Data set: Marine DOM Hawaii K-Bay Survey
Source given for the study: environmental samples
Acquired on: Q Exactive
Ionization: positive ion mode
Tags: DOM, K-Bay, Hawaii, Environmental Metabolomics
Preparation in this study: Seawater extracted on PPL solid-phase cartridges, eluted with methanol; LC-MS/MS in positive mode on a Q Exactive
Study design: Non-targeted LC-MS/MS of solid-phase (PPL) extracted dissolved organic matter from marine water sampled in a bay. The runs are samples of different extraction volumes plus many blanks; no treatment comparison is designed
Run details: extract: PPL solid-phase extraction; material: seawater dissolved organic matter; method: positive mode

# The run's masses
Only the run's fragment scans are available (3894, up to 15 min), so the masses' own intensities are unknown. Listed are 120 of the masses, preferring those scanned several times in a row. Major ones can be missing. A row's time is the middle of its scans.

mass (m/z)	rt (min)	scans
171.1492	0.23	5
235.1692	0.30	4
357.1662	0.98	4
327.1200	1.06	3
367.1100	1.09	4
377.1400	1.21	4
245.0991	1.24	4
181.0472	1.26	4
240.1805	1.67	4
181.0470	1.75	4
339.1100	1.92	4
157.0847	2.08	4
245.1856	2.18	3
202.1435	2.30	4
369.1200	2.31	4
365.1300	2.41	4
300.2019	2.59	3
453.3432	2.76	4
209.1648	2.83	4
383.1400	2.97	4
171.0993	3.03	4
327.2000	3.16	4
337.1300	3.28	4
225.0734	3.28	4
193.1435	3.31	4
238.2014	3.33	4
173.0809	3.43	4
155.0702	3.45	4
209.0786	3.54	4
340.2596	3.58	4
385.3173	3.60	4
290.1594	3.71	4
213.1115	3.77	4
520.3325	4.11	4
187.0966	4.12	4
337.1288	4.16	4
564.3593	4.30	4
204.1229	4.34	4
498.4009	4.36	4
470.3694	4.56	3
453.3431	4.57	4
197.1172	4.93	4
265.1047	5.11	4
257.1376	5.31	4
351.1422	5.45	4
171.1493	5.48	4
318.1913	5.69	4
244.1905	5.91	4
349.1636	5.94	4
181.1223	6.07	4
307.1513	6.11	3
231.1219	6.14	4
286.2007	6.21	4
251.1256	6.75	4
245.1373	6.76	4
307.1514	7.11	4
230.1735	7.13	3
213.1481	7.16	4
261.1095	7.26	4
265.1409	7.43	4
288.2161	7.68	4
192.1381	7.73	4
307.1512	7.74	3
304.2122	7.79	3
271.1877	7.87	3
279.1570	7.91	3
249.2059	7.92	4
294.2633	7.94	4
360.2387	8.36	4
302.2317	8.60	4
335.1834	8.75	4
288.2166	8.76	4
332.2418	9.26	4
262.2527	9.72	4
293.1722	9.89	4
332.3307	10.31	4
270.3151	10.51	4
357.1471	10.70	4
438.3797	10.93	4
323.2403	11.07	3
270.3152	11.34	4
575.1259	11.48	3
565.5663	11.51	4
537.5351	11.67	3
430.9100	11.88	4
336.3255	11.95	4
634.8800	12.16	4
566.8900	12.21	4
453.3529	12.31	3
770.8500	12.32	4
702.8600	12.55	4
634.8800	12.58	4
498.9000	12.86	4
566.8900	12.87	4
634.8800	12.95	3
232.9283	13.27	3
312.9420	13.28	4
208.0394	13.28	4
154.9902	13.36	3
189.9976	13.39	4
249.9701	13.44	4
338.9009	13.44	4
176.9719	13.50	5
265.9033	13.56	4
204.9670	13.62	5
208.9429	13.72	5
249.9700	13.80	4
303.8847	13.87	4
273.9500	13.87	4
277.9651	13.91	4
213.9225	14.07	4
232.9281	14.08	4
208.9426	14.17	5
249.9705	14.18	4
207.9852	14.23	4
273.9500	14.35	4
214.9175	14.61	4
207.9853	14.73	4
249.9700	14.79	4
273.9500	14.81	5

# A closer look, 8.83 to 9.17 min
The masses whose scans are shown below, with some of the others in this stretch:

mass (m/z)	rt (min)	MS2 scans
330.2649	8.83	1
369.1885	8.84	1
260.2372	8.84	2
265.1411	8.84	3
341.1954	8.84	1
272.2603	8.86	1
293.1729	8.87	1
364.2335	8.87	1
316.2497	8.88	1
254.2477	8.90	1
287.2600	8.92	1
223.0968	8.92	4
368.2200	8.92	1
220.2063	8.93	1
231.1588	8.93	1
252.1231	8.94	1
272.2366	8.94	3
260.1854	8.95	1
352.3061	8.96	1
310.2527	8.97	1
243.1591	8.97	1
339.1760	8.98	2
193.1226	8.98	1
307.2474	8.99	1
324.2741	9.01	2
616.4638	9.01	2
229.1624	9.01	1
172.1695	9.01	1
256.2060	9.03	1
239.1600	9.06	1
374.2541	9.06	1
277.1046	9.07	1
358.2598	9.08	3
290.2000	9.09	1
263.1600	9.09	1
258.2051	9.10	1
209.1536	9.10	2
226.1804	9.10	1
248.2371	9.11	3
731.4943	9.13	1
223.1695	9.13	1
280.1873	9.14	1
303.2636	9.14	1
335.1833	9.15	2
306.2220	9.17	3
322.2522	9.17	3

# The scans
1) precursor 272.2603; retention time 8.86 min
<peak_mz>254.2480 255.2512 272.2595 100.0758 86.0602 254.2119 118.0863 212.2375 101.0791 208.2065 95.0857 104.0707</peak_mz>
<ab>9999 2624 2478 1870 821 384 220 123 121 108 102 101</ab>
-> C16H34NO2+; most likely C16H33NO2 as [M+H]+. No structure assigned. Estimated probability 0.89.
Peaks: 272.2595 C16H34NO2+ precursor; 254.2480 C16H32NO+ (H2O lost); 100.0758 C5H10NO+; 86.0602 C4H8NO+

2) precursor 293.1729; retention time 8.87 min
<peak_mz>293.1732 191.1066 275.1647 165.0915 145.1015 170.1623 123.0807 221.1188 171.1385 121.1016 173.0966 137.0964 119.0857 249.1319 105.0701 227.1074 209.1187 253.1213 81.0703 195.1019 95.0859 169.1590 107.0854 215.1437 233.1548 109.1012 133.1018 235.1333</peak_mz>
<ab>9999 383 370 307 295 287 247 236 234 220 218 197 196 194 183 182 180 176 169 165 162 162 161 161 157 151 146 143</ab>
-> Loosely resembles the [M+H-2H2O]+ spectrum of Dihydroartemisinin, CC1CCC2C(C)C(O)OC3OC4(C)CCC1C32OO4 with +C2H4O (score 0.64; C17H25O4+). By mass alone: 171.1385 C10H19O2+, 137.0964 C9H13O+, 123.0807 C8H11O+, 121.1016 C9H13+, 109.1012 C8H13+, 107.0854 C8H11+, 95.0859 C7H11+, 81.0703 C6H9+.

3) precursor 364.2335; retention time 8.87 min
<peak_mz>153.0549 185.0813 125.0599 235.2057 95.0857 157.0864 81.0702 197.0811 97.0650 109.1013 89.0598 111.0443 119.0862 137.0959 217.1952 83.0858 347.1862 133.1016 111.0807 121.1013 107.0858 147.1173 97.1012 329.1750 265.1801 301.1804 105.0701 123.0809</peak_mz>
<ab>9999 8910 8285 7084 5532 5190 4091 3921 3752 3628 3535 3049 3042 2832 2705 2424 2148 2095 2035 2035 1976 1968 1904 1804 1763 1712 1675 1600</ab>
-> By mass alone: 157.0864 C8H13O3+, 153.0549 C8H9O3+, 147.1173 C11H15+, 133.1016 C10H13+, 123.0809 C8H11O+, 121.1013 C9H13+, 119.0862 C9H11+, 111.0807 C7H11O+, 111.0443 C6H7O2+, 109.1013 C8H13+, 107.0858 C8H11+, 105.0701 C8H9+, 97.1012 C7H13+, 97.0650 C6H9O+, 95.0857 C7H11+, 89.0598 C4H9O2+, 83.0858 C6H11+, 81.0702 C6H9+. Often a marker: 89.0598 (polyethylene glycol unit); isomers are possible.

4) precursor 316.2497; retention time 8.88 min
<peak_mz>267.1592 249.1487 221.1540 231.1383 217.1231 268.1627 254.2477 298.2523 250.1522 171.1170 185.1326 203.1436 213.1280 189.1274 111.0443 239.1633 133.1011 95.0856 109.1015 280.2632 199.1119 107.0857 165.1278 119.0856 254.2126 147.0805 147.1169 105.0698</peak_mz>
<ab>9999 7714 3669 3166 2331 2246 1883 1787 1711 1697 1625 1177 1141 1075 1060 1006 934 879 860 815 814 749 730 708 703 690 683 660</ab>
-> By mass alone: 111.0443 C6H7O2+, 109.1015 C8H13+, 107.0857 C8H11+, 105.0698 C8H9+, 95.0856 C7H11+.

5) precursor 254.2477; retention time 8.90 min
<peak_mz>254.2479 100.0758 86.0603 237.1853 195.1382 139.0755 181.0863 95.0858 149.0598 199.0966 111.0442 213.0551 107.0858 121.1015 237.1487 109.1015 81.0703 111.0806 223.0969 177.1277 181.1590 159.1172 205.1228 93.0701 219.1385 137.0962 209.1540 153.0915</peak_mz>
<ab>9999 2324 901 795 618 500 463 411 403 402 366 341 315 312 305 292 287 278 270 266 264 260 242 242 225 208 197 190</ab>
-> Best ion formula, uncertain: C16H32NO+. May be an in-source fragment. Estimated probability 0.87.
Peaks: 254.2479 C16H32NO+ precursor; 181.1590 C12H21O+ (C4H11N lost); 137.0962 C9H13O+; 121.1015 C9H13+; 111.0806 C7H11O+; 109.1015 C8H13+; 107.0858 C8H11+; 100.0758 C5H10NO+; 95.0858 C7H11+; 93.0701 C7H9+; 86.0603 C4H8NO+; 81.0703 C6H9+

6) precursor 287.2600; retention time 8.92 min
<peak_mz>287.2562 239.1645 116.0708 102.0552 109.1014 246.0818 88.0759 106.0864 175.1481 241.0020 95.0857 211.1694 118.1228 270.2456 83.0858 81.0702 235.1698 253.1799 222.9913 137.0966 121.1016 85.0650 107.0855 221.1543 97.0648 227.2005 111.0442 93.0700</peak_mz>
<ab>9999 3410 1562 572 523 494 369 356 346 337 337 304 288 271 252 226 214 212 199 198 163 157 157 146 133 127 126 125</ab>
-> By mass alone: 83.0858 C6H11+, 81.0702 C6H9+.

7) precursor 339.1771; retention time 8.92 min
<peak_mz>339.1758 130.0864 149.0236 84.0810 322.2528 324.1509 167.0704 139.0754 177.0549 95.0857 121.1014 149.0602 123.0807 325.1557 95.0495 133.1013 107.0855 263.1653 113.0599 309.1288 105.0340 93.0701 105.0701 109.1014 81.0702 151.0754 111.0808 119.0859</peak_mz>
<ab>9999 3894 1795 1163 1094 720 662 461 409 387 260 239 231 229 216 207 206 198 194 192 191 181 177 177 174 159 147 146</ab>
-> By mass alone: 133.1013 C10H13+, 123.0807 C8H11O+, 121.1014 C9H13+, 107.0855 C8H11+, 95.0857 C7H11+, 95.0495 C6H7O+, 84.0810 C5H10N+. Often a marker: 84.0810 (lysine or pipecolate immonium); isomers are possible.

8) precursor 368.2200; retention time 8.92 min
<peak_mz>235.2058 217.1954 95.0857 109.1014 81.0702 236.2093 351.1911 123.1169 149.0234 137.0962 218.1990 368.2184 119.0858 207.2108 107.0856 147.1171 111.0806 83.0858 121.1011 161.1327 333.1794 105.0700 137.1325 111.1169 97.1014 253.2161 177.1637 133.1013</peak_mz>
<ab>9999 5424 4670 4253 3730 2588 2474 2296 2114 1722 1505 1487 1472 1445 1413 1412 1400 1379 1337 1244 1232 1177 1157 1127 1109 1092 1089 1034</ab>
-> Formula candidates: C18H30N3O5+, score 0.48; C23H30NO3+, score 0.22. By mass alone: 161.1327 C12H17+, 147.1171 C11H15+, 137.1325 C10H17+, 133.1013 C10H13+, 123.1169 C9H15+, 121.1011 C9H13+, 119.0858 C9H11+, 111.1169 C8H15+, 109.1014 C8H13+, 107.0856 C8H11+, 105.0700 C8H9+, 97.1014 C7H13+, 95.0857 C7H11+, 83.0858 C6H11+, 81.0702 C6H9+.

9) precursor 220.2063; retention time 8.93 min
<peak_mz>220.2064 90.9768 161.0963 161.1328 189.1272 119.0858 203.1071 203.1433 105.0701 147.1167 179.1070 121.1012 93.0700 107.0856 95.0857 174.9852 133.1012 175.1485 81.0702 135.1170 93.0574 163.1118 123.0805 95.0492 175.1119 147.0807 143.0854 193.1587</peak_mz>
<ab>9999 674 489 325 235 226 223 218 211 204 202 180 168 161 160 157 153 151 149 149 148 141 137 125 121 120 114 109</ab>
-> Best ion formula, uncertain: C15H26N+.

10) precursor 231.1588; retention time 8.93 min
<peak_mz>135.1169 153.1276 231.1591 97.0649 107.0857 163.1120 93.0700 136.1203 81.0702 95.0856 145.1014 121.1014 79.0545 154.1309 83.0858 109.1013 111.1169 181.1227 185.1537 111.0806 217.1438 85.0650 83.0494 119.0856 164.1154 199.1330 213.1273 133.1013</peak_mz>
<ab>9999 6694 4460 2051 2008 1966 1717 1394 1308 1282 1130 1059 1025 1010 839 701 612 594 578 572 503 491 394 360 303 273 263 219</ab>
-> Tentatively 11-methoxy-11-oxoundecanoic acid, COC(=O)CCCCCCCCCC(=O)O or a related isomer (C12H22O4, [M+H]+). Estimated probability 0.51.
Candidates for C12H22O4 [M+H]+, with the chance of each: 11-methoxy-11-oxoundecanoic acid, COC(=O)CCCCCCCCCC(=O)O (0.22); Dodecanedioic acid, O=C(O)CCCCCCCCCCC(=O)O (0.13); other (0.65)
Peaks: 231.1591 C12H23O4+ precursor; 217.1438 C11H21O4+ (CH2 lost); 185.1537 C11H21O2+ (CH2O2 lost); 181.1227 C11H17O2+; 163.1120 C11H15O+; 153.1276 C10H17O+ (C2H6O3 lost); 145.1014 C11H13+; 135.1169 C10H15+; 121.1014 C9H13+; 111.1169 C8H15+; 111.0806 C7H11O+; 109.1013 C8H13+; 107.0857 C8H11+; 97.0649 C6H9O+; 95.0856 C7H11+; 93.0700 C7H9+; 85.0650 C5H9O+; 83.0858 C6H11+; 81.0702 C6H9+; 79.0545 C6H7+

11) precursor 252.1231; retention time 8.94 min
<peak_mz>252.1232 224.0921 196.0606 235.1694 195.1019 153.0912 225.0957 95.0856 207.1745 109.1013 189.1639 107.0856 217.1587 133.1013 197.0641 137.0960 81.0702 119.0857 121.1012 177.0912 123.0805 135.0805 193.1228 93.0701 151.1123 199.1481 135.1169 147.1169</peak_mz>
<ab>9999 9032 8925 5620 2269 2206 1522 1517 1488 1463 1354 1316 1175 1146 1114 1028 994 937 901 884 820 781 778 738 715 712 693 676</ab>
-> Best ion formula, uncertain: C13H18NO4+. Estimated probability 0.70.
Candidates for C13H17NO4 [M+H]+, with the chance of each: CCOC(=O)c1cc(C(=O)OCC)c(C)nc1C (0.50); other (0.50)
Peaks: 252.1232 C13H18NO4+ precursor; 224.0921 C11H14NO4+ (C2H4 lost); 196.0606 C9H10NO4+ (C4H8 lost); 195.1019 C11H15O3+ (C2H3NO lost); 193.1228 C12H17O2+ (CHNO2 lost); 177.0912 C11H13O2+ (C2H5NO2 lost); 153.0912 C9H13O2+ (C4H5NO2 lost); 151.1123 C10H15O+; 147.1169 C11H15+; 137.0960 C9H13O+; 135.1169 C10H15+; 135.0805 C9H11O+; 133.1013 C10H13+; 123.0805 C8H11O+; 121.1012 C9H13+; 119.0857 C9H11+; 109.1013 C8H13+; 107.0856 C8H11+; 95.0856 C7H11+; 93.0701 C7H9+; 81.0702 C6H9+

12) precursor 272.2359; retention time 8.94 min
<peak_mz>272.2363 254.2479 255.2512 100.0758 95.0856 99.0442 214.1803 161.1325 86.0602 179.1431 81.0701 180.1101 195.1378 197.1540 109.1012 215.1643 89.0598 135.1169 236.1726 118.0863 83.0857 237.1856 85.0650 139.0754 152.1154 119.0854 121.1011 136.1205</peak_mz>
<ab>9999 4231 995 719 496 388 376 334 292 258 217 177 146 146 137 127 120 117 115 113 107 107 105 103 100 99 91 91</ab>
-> By mass alone: 161.1325 C12H17+, 95.0856 C7H11+, 81.0701 C6H9+.

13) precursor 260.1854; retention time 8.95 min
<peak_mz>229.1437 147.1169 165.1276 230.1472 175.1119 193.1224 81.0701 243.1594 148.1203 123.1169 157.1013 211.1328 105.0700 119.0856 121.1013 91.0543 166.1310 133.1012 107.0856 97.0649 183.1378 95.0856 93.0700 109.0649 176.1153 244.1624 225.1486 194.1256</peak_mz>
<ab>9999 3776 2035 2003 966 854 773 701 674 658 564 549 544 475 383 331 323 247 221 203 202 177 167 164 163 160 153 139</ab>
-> C13H26NO4+; most likely C13H22O4 as [M+NH4]+. No structure assigned. Estimated probability 0.98.
Peaks: 243.1594 C13H23O4+ (NH3 lost); 229.1437 C12H21O4+ (CH5N lost); 211.1328 C12H19O3+; 193.1224 C12H17O2+; 175.1119 C12H15O+; 165.1276 C11H17O+; 157.1013 C12H13+; 147.1169 C11H15+; 123.1169 C9H15+; 119.0856 C9H11+; 105.0700 C8H9+; 81.0701 C6H9+

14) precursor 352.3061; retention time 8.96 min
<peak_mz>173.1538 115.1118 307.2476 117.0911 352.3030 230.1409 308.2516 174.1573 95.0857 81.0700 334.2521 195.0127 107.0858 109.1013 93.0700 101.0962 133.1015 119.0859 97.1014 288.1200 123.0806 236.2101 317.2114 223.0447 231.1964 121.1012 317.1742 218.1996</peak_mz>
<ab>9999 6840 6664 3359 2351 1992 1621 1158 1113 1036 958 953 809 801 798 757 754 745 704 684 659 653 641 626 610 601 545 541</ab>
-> C18H42NO5+; most likely C18H38O5 as [M+NH4]+. No structure assigned. Estimated probability 0.84.
Candidates for C18H38O5 [M+NH4]+, with the chance of each: 1-[2-[2-[2-(2-ethoxypropoxy)propoxy]propoxy]propoxy]butane, CCCCOCC(C)OCC(C)OCC(C)OCC(C)OCC (0.14); other (0.86)
Peaks: 352.3030 C18H42NO5+ precursor; 307.2476 C16H35O5+ (C2H7N lost); 173.1538 C10H21O2+; 133.1015 C10H13+; 123.0806 C8H11O+; 121.1012 C9H13+; 119.0859 C9H11+; 117.0911 C6H13O2+; 115.1118 C7H15O+; 109.1013 C8H13+; 107.0858 C8H11+; 101.0962 C6H13O+; 97.1014 C7H13+; 95.0857 C7H11+; 93.0700 C7H9+; 81.0700 C6H9+

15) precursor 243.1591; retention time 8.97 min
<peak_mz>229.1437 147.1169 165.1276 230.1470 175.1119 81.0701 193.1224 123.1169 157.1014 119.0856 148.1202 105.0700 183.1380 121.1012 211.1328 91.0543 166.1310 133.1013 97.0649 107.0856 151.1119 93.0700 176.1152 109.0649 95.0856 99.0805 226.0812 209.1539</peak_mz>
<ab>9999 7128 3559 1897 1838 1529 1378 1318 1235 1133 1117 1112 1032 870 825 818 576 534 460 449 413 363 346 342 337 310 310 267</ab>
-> Tentatively the lipid FA 12:2;O2 methyl ester (C13H22O4, [M+H]+). Estimated probability 0.54.
Peaks: 229.1437 C12H21O4+ (CH2 lost); 211.1328 C12H19O3+ (CH4O lost); 193.1224 C12H17O2+; 183.1380 C11H19O2+ (C2H4O2 lost); 175.1119 C12H15O+; 165.1276 C11H17O+ (C2H6O3 lost); 157.1014 C12H13+; 151.1119 C10H15O+ (C3H8O3 lost); 147.1169 C11H15+; 133.1013 C10H13+; 123.1169 C9H15+; 121.1012 C9H13+; 119.0856 C9H11+; 107.0856 C8H11+; 105.0700 C8H9+; 97.0649 C6H9O+; 91.0543 C7H7+; 81.0701 C6H9+

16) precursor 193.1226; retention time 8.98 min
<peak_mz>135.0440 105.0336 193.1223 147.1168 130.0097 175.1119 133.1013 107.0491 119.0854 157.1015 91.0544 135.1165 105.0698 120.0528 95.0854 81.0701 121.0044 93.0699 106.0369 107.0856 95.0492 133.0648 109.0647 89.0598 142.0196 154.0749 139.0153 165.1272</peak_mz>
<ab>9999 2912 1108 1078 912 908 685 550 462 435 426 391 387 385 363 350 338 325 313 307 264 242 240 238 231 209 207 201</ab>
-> C12H17O2+; most likely C12H16O2 as [M+H]+. No structure assigned. Estimated probability 0.86.
Peaks: 193.1223 C12H17O2+ precursor; 175.1119 C12H15O+ (H2O lost); 157.1015 C12H13+ (2 H2O lost); 147.1168 C11H15+ (CH2O2 lost); 135.0440 C8H7O2+ (C4H10 lost); 133.1013 C10H13+ (C2H4O2 lost); 119.0854 C9H11+ (C3H6O2 lost); 107.0491 C7H7O+ (C5H10O lost); 105.0336 C7H5O+ (C5H12O lost); 91.0544 C7H7+

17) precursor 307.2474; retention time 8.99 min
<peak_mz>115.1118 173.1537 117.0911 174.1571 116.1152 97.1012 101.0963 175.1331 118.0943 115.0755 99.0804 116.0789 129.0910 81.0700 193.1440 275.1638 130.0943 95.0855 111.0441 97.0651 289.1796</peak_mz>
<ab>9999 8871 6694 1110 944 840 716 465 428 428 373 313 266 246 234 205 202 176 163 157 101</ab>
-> C16H35O5+; most likely C16H34O5 as [M+H]+. No structure assigned. Estimated probability 0.97. Likely class: Organooxygen compounds.
Peaks: 175.1331 C9H19O3+; 173.1537 C10H21O2+; 117.0911 C6H13O2+; 115.1118 C7H15O+; 115.0755 C6H11O2+; 101.0963 C6H13O+; 97.1012 C7H13+

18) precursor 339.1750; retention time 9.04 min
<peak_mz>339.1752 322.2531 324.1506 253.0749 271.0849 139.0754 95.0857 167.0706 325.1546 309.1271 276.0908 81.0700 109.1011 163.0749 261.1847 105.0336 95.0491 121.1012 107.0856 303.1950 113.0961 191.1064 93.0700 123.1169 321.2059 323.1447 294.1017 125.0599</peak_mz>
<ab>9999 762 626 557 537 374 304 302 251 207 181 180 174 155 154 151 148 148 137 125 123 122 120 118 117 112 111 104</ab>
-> By mass alone: 123.1169 C9H15+, 121.1012 C9H13+, 109.1011 C8H13+, 107.0856 C8H11+, 95.0857 C7H11+, 93.0700 C7H9+, 81.0700 C6H9+.

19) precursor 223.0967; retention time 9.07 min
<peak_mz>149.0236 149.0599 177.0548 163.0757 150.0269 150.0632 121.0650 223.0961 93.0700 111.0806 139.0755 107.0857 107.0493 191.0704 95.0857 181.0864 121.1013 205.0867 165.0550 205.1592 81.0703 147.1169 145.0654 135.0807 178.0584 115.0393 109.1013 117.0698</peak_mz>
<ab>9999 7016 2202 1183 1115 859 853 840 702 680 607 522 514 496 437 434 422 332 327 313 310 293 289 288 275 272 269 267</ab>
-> The ion is C12H15O4+. Estimated probability 1.00.
Peaks: 223.0961 C12H15O4+ precursor; 191.0704 C11H11O3+ (CH4O lost); 181.0864 C10H13O3+ (C2H2O lost); 177.0548 C10H9O3+ (C2H6O lost); 163.0757 C10H11O2+ (C2H4O2 lost); 149.0599 C9H9O2+ (C3H6O2 lost); 149.0236 C8H5O3+ (C4H10O lost); 139.0755 C8H11O2+ (C4H4O2 lost); 121.1013 C9H13+; 121.0650 C8H9O+; 111.0806 C7H11O+; 107.0857 C8H11+; 107.0493 C7H7O+; 95.0857 C7H11+; 93.0700 C7H9+

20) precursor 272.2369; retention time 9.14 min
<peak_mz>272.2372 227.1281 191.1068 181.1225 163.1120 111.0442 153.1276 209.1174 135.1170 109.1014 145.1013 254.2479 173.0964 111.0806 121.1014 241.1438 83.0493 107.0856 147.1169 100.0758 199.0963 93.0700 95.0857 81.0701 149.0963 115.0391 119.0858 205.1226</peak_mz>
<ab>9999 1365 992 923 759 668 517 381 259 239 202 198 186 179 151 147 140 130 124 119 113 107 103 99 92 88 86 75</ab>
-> By mass alone: 147.1169 C11H15+, 145.1013 C11H13+, 135.1170 C10H15+, 121.1014 C9H13+, 119.0858 C9H11+, 109.1014 C8H13+, 107.0856 C8H11+, 95.0857 C7H11+, 93.0700 C7H9+, 81.0701 C6H9+.

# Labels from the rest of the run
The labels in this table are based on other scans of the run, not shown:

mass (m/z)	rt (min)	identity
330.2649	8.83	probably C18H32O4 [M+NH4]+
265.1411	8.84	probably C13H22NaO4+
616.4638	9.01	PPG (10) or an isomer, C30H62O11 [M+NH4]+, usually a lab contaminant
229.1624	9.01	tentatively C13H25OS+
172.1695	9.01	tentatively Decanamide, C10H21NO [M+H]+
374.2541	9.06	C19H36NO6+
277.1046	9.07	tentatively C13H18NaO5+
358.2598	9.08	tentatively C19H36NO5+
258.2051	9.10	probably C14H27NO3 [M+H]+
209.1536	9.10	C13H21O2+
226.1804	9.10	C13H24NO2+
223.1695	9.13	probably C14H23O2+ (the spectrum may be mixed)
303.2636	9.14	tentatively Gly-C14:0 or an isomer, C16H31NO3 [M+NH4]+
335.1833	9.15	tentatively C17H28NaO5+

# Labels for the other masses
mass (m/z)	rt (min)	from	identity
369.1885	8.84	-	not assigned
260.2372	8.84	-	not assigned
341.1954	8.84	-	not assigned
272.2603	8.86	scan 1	probably C16H33NO2 [M+H]+
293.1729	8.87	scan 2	not assigned
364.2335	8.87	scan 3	not assigned
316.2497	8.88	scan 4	not assigned
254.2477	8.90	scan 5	tentatively C16H32NO+
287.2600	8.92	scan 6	not assigned
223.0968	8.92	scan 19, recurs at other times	C12H15O4+ (perhaps background, or a peak's tail)
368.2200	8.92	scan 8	not assigned
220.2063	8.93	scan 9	tentatively C15H26N+
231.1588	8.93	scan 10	tentatively 11-methoxy-11-oxoundecanoic acid or an isomer, C12H22O4 [M+H]+
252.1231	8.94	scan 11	tentatively C13H18NO4+
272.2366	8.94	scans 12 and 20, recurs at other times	not assigned (perhaps background, or a peak's tail)
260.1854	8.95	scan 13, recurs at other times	probably C13H22O4 [M+NH4]+ (perhaps background, or a peak's tail)
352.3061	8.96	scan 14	probably C18H38O5 [M+NH4]+
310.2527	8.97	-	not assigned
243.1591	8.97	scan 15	tentatively FA 12:2;O2 methyl ester, C13H22O4 [M+H]+
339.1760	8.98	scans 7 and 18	not assigned
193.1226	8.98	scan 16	probably C12H16O2 [M+H]+
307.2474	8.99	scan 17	probably C16H34O5 [M+H]+
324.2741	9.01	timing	probably [M+NH4]+ of the molecule that gives 307.2474 (C16H34O5)
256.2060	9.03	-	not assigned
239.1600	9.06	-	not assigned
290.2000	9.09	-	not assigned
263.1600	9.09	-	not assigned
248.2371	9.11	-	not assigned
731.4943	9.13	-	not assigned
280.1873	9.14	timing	probably [M+Na]+ of the molecule that gives 258.2051 (C14H27NO3)
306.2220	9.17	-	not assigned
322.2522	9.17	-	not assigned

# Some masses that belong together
- At 8.99 min, 2 masses probably come from one molecule, C16H34O5: 307.2474 [M+H]+ and 324.2741 [M+NH4]+.
- At 9.10 min, 2 masses probably come from one molecule, C14H27NO3: 258.2051 [M+H]+ and 280.1873 [M+Na]+.